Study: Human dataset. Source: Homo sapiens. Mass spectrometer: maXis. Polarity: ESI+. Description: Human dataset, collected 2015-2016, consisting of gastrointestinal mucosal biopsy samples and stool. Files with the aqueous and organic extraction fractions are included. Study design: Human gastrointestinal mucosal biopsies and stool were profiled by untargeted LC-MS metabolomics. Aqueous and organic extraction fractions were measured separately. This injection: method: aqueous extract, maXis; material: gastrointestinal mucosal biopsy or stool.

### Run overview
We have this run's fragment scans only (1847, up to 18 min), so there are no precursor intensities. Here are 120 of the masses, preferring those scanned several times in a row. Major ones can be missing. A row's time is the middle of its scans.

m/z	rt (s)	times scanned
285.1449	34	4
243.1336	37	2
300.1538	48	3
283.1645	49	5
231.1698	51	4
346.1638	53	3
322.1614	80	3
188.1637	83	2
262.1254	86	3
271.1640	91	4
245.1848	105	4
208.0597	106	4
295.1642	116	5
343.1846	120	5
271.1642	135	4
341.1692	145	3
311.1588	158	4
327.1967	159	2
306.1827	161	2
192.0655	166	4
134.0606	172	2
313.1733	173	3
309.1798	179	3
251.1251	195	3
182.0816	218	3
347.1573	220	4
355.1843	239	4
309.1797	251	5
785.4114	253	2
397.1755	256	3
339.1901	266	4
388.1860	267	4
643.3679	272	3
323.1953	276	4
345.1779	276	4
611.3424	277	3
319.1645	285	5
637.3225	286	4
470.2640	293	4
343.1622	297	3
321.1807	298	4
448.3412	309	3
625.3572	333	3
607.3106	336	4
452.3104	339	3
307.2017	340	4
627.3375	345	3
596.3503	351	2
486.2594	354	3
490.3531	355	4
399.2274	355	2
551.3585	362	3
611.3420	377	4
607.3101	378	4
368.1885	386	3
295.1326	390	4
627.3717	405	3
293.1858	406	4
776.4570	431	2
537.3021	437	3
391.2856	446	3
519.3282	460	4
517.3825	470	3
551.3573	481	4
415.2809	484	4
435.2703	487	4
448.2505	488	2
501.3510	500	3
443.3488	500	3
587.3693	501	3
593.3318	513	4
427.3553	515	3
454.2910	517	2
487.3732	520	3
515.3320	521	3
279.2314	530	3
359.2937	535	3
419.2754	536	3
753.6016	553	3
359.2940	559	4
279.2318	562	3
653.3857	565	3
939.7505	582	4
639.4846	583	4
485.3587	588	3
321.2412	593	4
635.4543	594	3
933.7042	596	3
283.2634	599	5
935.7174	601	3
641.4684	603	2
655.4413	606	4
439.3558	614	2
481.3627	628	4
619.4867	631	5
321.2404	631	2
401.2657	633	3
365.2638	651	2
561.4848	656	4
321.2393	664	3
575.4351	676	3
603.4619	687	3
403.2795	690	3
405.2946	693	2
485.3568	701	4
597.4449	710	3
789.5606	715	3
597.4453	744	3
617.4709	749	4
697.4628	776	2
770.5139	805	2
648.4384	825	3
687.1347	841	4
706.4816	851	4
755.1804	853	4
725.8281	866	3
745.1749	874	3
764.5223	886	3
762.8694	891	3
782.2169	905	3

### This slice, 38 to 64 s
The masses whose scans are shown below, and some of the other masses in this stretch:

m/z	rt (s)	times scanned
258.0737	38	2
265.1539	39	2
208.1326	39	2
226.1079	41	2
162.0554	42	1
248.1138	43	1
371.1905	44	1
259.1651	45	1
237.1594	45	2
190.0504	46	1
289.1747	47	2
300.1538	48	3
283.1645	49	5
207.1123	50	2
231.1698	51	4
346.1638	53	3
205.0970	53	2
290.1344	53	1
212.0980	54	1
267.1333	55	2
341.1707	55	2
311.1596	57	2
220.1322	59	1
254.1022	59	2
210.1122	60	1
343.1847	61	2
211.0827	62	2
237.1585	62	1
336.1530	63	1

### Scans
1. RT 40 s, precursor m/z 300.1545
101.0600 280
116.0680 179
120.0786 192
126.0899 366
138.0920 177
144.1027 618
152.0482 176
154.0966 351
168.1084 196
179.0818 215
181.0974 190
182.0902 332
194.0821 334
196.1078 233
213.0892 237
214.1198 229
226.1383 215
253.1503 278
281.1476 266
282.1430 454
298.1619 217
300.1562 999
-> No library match. No formula scored well. Neutral losses: C6H10O4 to 154.0966. Fragments with one fitting formula: 144.1027 C7H14NO2+, 138.0920 C8H12NO+.

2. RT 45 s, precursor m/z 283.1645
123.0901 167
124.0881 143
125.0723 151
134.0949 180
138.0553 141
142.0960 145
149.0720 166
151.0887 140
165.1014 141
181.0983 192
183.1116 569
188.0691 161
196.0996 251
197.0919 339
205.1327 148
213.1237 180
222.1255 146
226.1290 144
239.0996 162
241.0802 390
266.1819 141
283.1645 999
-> Ion formula probably C14H23N2O4+. Another ion of the same compound would help confirm this.
Assigned peaks: 138.0553 C7H8NO2+ loss of C7H15NO2; 149.0720 C8H9N2O+ loss of C6H14O3; 165.1014 C9H13N2O+ loss of C5H10O3; 181.0983 C9H13N2O2+ loss of C5H10O2; 183.1116 C9H15N2O2+ loss of C5H8O2; 196.0996 C13H12N2+•; 197.0919 C9H13N2O3+ loss of C5H10O; 205.1327 C12H17N2O+ loss of C2H6O3; 213.1237 C10H17N2O3+ loss of C4H6O; 222.1255 C13H18O3+•; 283.1645 C14H23N2O4+ (precursor)

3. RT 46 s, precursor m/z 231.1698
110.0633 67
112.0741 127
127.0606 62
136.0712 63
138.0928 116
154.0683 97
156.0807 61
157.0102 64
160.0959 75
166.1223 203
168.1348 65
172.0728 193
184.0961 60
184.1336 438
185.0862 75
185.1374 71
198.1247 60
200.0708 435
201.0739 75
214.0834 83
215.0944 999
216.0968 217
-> Ion formula probably C11H23N2O3+. The call may need more than this one scan. Some main peaks are unassigned, so the spectrum may be mixed.

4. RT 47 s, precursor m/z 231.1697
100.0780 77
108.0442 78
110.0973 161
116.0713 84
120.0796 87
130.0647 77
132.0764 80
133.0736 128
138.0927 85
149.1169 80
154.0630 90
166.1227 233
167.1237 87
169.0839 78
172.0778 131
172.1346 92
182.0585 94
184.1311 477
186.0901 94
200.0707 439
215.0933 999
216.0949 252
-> Ion formula probably C11H23N2O3+. The call may need more than this one scan. Some main peaks are unassigned, so the spectrum may be mixed.

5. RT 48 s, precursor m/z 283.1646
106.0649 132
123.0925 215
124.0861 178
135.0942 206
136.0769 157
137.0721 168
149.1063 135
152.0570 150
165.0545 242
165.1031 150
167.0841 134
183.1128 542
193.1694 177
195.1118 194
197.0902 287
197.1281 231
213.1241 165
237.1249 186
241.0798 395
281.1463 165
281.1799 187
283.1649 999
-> Ion formula probably C14H23N2O4+. Another ion of the same compound would help confirm this.
Assigned peaks: 106.0649 C7H8N+ loss of C7H15NO4; 123.0925 C7H11N2+ loss of C7H12O4; 136.0769 C8H10NO+ loss of C6H13NO3; 137.0721 C7H9N2O+ loss of C7H14O3; 149.1063 C9H13N2+ loss of C5H10O4; 152.0570 C7H8N2O2+•; 165.0545 C9H9O3+ loss of C5H14N2O; 165.1031 C9H13N2O+ loss of C5H10O3; 183.1128 C9H15N2O2+ loss of C5H8O2; 193.1694 C12H21N2+ loss of C2H2O4; 195.1118 C10H15N2O2+ loss of C4H8O2; 197.1281 C10H17N2O2+ loss of C4H6O2; 213.1241 C10H17N2O3+ loss of C4H6O; 237.1249 C12H17N2O3+ loss of C2H6O; 283.1649 C14H23N2O4+ (precursor)

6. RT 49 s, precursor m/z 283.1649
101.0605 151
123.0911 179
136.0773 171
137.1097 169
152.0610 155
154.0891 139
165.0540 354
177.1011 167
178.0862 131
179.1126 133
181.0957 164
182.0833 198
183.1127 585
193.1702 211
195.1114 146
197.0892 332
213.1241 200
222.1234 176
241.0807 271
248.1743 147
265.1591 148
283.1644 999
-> Ion formula probably C14H23N2O4+. Another ion of the same compound would help confirm this.
Assigned peaks: 101.0605 C5H9O2+ loss of C9H14N2O2; 123.0911 C7H11N2+ loss of C7H12O4; 152.0610 C12H8+•; 165.0540 C9H9O3+ loss of C5H14N2O; 177.1011 C10H13N2O+ loss of C4H10O3; 178.0862 C10H12NO2+ loss of C4H11NO2; 182.0833 C12H10N2+•; 183.1127 C9H15N2O2+ loss of C5H8O2; 193.1702 C12H21N2+ loss of C2H2O4; 195.1114 C10H15N2O2+ loss of C4H8O2; 213.1241 C10H17N2O3+ loss of C4H6O; 222.1234 C13H18O3+•; 283.1644 C14H23N2O4+ (precursor)

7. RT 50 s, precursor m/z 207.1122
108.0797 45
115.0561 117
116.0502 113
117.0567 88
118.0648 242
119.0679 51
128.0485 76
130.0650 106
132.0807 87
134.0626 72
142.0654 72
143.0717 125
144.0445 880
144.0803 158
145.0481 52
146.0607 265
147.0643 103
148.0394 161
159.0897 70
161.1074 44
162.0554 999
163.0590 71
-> C11H15N2O2+; most likely C11H14N2O2 as [M+H]+. No structure assigned.
Assigned peaks: 108.0797 C7H10N+ loss of C4H5NO2; 116.0502 C8H6N+ loss of C3H9NO2; 118.0648 C8H8N+ loss of C3H7NO2; 128.0485 C9H6N+; 130.0650 C9H8N+ loss of C2H7NO2; 132.0807 C9H10N+ loss of C2H5NO2; 142.0654 C10H8N+; 144.0445 C9H6NO+; 144.0803 C10H10N+ loss of CH5NO2; 146.0607 C9H8NO+ loss of C2H7NO; 148.0394 C8H6NO2+ loss of C3H9N; 161.1074 C10H13N2+ loss of CH2O2; 162.0554 C9H8NO2+ loss of C2H7N

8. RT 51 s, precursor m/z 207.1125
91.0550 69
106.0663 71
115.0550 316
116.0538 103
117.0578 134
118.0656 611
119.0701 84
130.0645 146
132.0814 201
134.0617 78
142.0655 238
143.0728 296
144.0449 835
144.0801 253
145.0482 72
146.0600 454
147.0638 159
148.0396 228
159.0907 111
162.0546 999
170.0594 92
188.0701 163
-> Ion formula C11H15N2O2+; adduct and structure open.
Assigned peaks: 91.0550 C7H7+ loss of C4H8N2O2; 106.0663 C7H8N+ loss of C4H7NO2; 115.0550 C9H7+ loss of C2H8N2O2; 117.0578 C8H7N+•; 118.0656 C8H8N+ loss of C3H7NO2; 130.0645 C9H8N+ loss of C2H7NO2; 132.0814 C9H10N+ loss of C2H5NO2; 142.0655 C10H8N+; 143.0728 C10H9N+•; 144.0449 C9H6NO+; 144.0801 C10H10N+ loss of CH5NO2; 146.0600 C9H8NO+ loss of C2H7NO; 148.0396 C8H6NO2+ loss of C3H9N; 159.0907 C10H11N2+ loss of CH4O2; 162.0546 C9H8NO2+ loss of C2H7N

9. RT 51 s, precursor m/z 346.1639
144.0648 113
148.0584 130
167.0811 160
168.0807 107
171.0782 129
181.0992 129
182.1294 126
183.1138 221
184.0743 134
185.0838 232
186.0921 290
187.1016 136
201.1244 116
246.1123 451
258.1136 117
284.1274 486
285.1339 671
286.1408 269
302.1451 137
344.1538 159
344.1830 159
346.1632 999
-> Ion formula probably C19H24NO5+.
Assigned peaks: 144.0648 C6H10NO3+; 168.0807 C12H10N+ loss of C7H14O5; 185.0838 C12H11NO+•; 186.0921 C12H12NO+ loss of C7H12O4; 246.1123 C14H16NO3+ loss of C5H8O2; 258.1136 C15H16NO3+ loss of C4H8O2; 284.1274 C17H18NO3+ loss of C2H6O2; 285.1339 C17H19NO3+•; 346.1632 C19H24NO5+ (precursor)
Ranked candidates for C19H23NO5 [M+H]+: COC(=O)C12CCC(=O)c3ccc(C)c(c31)N(C(=O)OC(C)(C)C)C2: 10%; COC(=O)C12CCC(=O)c3c(C)ccc(c31)N(C(=O)OC(C)(C)C)C2: 7%; none of these: 83%

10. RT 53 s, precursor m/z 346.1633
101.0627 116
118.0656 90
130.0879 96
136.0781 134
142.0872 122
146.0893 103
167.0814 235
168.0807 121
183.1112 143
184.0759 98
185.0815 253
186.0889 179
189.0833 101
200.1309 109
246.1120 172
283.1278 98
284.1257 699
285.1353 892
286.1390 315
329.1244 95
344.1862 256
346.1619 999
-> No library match. No formula scored well. Fragments with one fitting formula: 142.0872 C7H12NO2+, 118.0656 C8H8N+.

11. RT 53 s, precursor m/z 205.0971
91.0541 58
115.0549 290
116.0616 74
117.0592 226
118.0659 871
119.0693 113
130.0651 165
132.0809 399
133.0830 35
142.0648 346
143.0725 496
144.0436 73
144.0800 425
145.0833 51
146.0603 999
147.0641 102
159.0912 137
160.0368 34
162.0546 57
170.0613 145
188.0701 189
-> Putatively Tryptophan (C11H12N2O2, [M+H]+): NC(Cc1c[nH]c2ccccc12)C(=O)O. Compound class: Organoheterocyclic compounds / Indoles and derivatives.
Assigned peaks: 91.0541 C7H7+ loss of C4H6N2O2; 115.0549 C9H7+ loss of C2H6N2O2; 118.0659 C8H8N+ loss of C3H5NO2; 130.0651 C9H8N+ indolylmethyl (quinolinium); 132.0809 C9H10N+ loss of C2H3NO2; 142.0648 C10H8N+ loss of CH5NO2; 143.0725 C10H9N+•; 144.0800 C10H10N+ loss of CH3NO2; 146.0603 C9H8NO+ loss of C2H5NO; 159.0912 C10H11N2+ tryptophan immonium; 170.0613 C11H8NO+ loss of H2O + NH3; 188.0701 C11H10NO2+ loss of NH3

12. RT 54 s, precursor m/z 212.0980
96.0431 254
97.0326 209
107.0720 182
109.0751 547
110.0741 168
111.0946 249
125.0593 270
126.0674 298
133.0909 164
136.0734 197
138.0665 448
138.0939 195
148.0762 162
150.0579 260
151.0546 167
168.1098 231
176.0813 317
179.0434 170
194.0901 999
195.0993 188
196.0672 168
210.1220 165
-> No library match. No formula scored well. Neutral losses: CO2 to 168.1098.

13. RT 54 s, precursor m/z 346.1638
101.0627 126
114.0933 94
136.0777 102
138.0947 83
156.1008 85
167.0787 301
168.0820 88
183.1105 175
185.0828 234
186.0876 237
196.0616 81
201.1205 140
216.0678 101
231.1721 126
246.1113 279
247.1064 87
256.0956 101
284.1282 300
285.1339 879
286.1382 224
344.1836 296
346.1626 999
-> Ion formula probably C19H24NO5+. This scan alone may not settle the call.
Assigned peaks: 156.1008 C8H14NO2+ loss of C11H10O3; 185.0828 C12H11NO+•; 196.0616 C9H10NO4+ loss of C10H14O; 246.1113 C14H16NO3+ loss of C5H8O2; 256.0956 C15H14NO3+ loss of C4H10O2; 284.1282 C17H18NO3+ loss of C2H6O2; 285.1339 C17H19NO3+•; 346.1626 C19H24NO5+ (precursor)

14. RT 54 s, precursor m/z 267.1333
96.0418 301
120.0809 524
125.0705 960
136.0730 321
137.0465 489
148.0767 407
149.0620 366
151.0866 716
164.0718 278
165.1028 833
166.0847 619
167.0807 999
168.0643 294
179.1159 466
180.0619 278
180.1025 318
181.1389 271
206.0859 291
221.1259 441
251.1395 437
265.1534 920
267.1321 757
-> Ion formula probably C13H19N2O4+.

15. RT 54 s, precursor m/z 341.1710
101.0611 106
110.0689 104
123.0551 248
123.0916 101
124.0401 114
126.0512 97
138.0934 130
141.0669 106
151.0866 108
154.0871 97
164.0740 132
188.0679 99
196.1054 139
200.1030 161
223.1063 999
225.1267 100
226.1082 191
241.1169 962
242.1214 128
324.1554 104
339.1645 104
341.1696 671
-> C16H25N2O6+; most likely C16H24N2O6 as [M+H]+. No structure assigned. This scan alone may not settle the call.
Assigned peaks: 123.0551 C6H7N2O+; 123.0916 C7H11N2+; 124.0401 C6H6NO2+; 141.0669 C6H9N2O2+; 151.0866 C8H11N2O+ loss of C8H14O5; 154.0871 C8H12NO2+ loss of C8H13NO4; 223.1063 C11H15N2O3+ loss of C5H10O3; 226.1082 C11H16NO4+ loss of C5H9NO2; 241.1169 C11H17N2O4+ loss of C5H8O2

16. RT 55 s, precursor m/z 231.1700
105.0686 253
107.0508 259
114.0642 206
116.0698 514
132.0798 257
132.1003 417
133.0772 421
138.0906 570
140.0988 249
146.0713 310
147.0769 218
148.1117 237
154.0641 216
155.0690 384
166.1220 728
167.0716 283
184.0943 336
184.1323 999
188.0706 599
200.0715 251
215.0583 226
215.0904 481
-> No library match. No formula scored well. Fragments with one fitting formula: 116.0698 C5H10NO2+.

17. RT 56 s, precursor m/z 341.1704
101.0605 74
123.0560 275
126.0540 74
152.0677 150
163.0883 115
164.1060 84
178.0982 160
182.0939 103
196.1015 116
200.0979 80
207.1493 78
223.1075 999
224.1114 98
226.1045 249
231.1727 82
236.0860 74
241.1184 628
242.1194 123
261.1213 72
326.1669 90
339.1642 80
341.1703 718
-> C16H25N2O6+; most likely C16H24N2O6 as [M+H]+. No structure assigned. This scan alone may not settle the call.
Assigned peaks: 101.0605 C5H9O2+; 123.0560 C6H7N2O+; 126.0540 C6H8NO2+; 164.1060 C10H14NO+ loss of C6H11NO5; 178.0982 C11H14O2+•; 182.0939 C10H14O3+•; 207.1493 C12H19N2O+ loss of C4H6O5; 223.1075 C11H15N2O3+ loss of C5H10O3; 241.1184 C11H17N2O4+ loss of C5H8O2; 341.1703 C16H25N2O6+ (precursor)

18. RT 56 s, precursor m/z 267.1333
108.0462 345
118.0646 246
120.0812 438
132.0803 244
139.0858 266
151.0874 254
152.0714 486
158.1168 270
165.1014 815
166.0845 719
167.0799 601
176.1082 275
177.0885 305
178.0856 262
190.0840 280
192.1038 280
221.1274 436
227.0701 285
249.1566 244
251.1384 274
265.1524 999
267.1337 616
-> Ion formula probably C13H19N2O4+. The call may need more than this one scan.

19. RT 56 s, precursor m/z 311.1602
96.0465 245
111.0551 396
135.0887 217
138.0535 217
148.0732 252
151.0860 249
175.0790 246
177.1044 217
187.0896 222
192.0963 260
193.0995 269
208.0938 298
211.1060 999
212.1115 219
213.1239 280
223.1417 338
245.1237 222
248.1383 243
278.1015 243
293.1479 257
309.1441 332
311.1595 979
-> Ion formula probably C15H23N2O5+. This scan alone may not settle the call.

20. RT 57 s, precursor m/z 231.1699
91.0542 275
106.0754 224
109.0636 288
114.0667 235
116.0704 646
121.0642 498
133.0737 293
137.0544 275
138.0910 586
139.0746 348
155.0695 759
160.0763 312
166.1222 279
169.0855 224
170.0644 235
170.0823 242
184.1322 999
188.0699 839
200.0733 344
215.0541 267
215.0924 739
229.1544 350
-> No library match. No formula scored well. Fragments with one fitting formula: 116.0704 C5H10NO2+.

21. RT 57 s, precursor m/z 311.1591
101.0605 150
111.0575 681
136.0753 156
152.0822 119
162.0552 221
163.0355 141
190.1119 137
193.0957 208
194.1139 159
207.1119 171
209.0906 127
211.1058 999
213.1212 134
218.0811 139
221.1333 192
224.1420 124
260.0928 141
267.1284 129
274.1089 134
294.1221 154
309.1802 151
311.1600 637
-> Ion formula probably C15H23N2O5+. This scan alone may not settle the call.

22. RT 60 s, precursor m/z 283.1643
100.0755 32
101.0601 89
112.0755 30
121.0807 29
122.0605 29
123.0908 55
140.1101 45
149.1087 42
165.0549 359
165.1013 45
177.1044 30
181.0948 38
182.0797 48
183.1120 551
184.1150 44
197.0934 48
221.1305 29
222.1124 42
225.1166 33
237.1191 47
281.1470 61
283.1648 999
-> Ion formula probably C14H23N2O4+.
Assigned peaks: 100.0755 C5H10NO+ loss of C9H13NO3; 101.0601 C5H9O2+ loss of C9H14N2O2; 112.0755 C6H10NO+ loss of C8H13NO3; 122.0605 C7H8NO+ loss of C7H15NO3; 123.0908 C7H11N2+ loss of C7H12O4; 165.0549 C9H9O3+ loss of C5H14N2O; 165.1013 C9H13N2O+ loss of C5H10O3; 183.1120 C9H15N2O2+ loss of C5H8O2; 197.0934 C9H13N2O3+ loss of C5H10O; 222.1124 C12H16NO3+ loss of C2H7NO; 283.1648 C14H23N2O4+ (precursor)

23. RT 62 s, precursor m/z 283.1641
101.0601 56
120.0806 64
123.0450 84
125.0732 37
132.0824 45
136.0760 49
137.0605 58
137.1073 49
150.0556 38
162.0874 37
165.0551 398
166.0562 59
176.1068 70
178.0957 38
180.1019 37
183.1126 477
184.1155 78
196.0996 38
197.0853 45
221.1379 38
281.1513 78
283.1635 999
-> C14H23N2O4+; most likely C14H22N2O4 as [M+H]+. No structure assigned. This scan alone may not settle the call.
Assigned peaks: 101.0601 C5H9O2+ loss of C9H14N2O2; 120.0806 C8H10N+ loss of C6H13NO4; 123.0450 C7H7O2+ loss of C7H16N2O2; 136.0760 C8H10NO+ loss of C6H13NO3; 137.0605 C8H9O2+ loss of C6H14N2O2; 137.1073 C8H13N2+ loss of C6H10O4; 150.0556 C8H8NO2+ loss of C6H15NO2; 165.0551 C9H9O3+ loss of C5H14N2O; 176.1068 C11H14NO+ loss of C3H9NO3; 180.1019 C10H14NO2+ loss of C4H9NO2; 183.1126 C9H15N2O2+ loss of C5H8O2; 283.1635 C14H23N2O4+ (precursor)

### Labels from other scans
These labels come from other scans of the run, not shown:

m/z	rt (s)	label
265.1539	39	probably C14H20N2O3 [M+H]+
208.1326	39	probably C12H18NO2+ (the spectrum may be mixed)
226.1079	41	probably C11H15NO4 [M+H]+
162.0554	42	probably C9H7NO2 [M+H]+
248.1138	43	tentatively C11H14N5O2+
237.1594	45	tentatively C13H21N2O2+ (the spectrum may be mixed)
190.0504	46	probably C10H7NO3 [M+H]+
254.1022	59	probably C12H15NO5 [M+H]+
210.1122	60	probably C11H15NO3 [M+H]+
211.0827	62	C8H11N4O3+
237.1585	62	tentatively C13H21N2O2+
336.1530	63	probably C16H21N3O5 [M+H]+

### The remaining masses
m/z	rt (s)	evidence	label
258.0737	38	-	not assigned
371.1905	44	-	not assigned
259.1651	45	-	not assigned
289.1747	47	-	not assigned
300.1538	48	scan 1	not assigned
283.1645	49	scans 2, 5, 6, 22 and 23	probably C14H22N2O4 [M+H]+
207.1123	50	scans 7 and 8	probably C11H14N2O2 [M+H]+
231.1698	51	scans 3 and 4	tentatively C11H23N2O3+ (the spectrum may be mixed)
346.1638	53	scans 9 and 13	tentatively C19H24NO5+
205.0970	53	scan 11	putatively Tryptophan, C11H12N2O2 [M+H]+
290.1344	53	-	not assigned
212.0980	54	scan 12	not assigned
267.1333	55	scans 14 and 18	tentatively C13H19N2O4+
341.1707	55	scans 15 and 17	probably C16H24N2O6 [M+H]+
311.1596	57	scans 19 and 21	tentatively C15H23N2O5+
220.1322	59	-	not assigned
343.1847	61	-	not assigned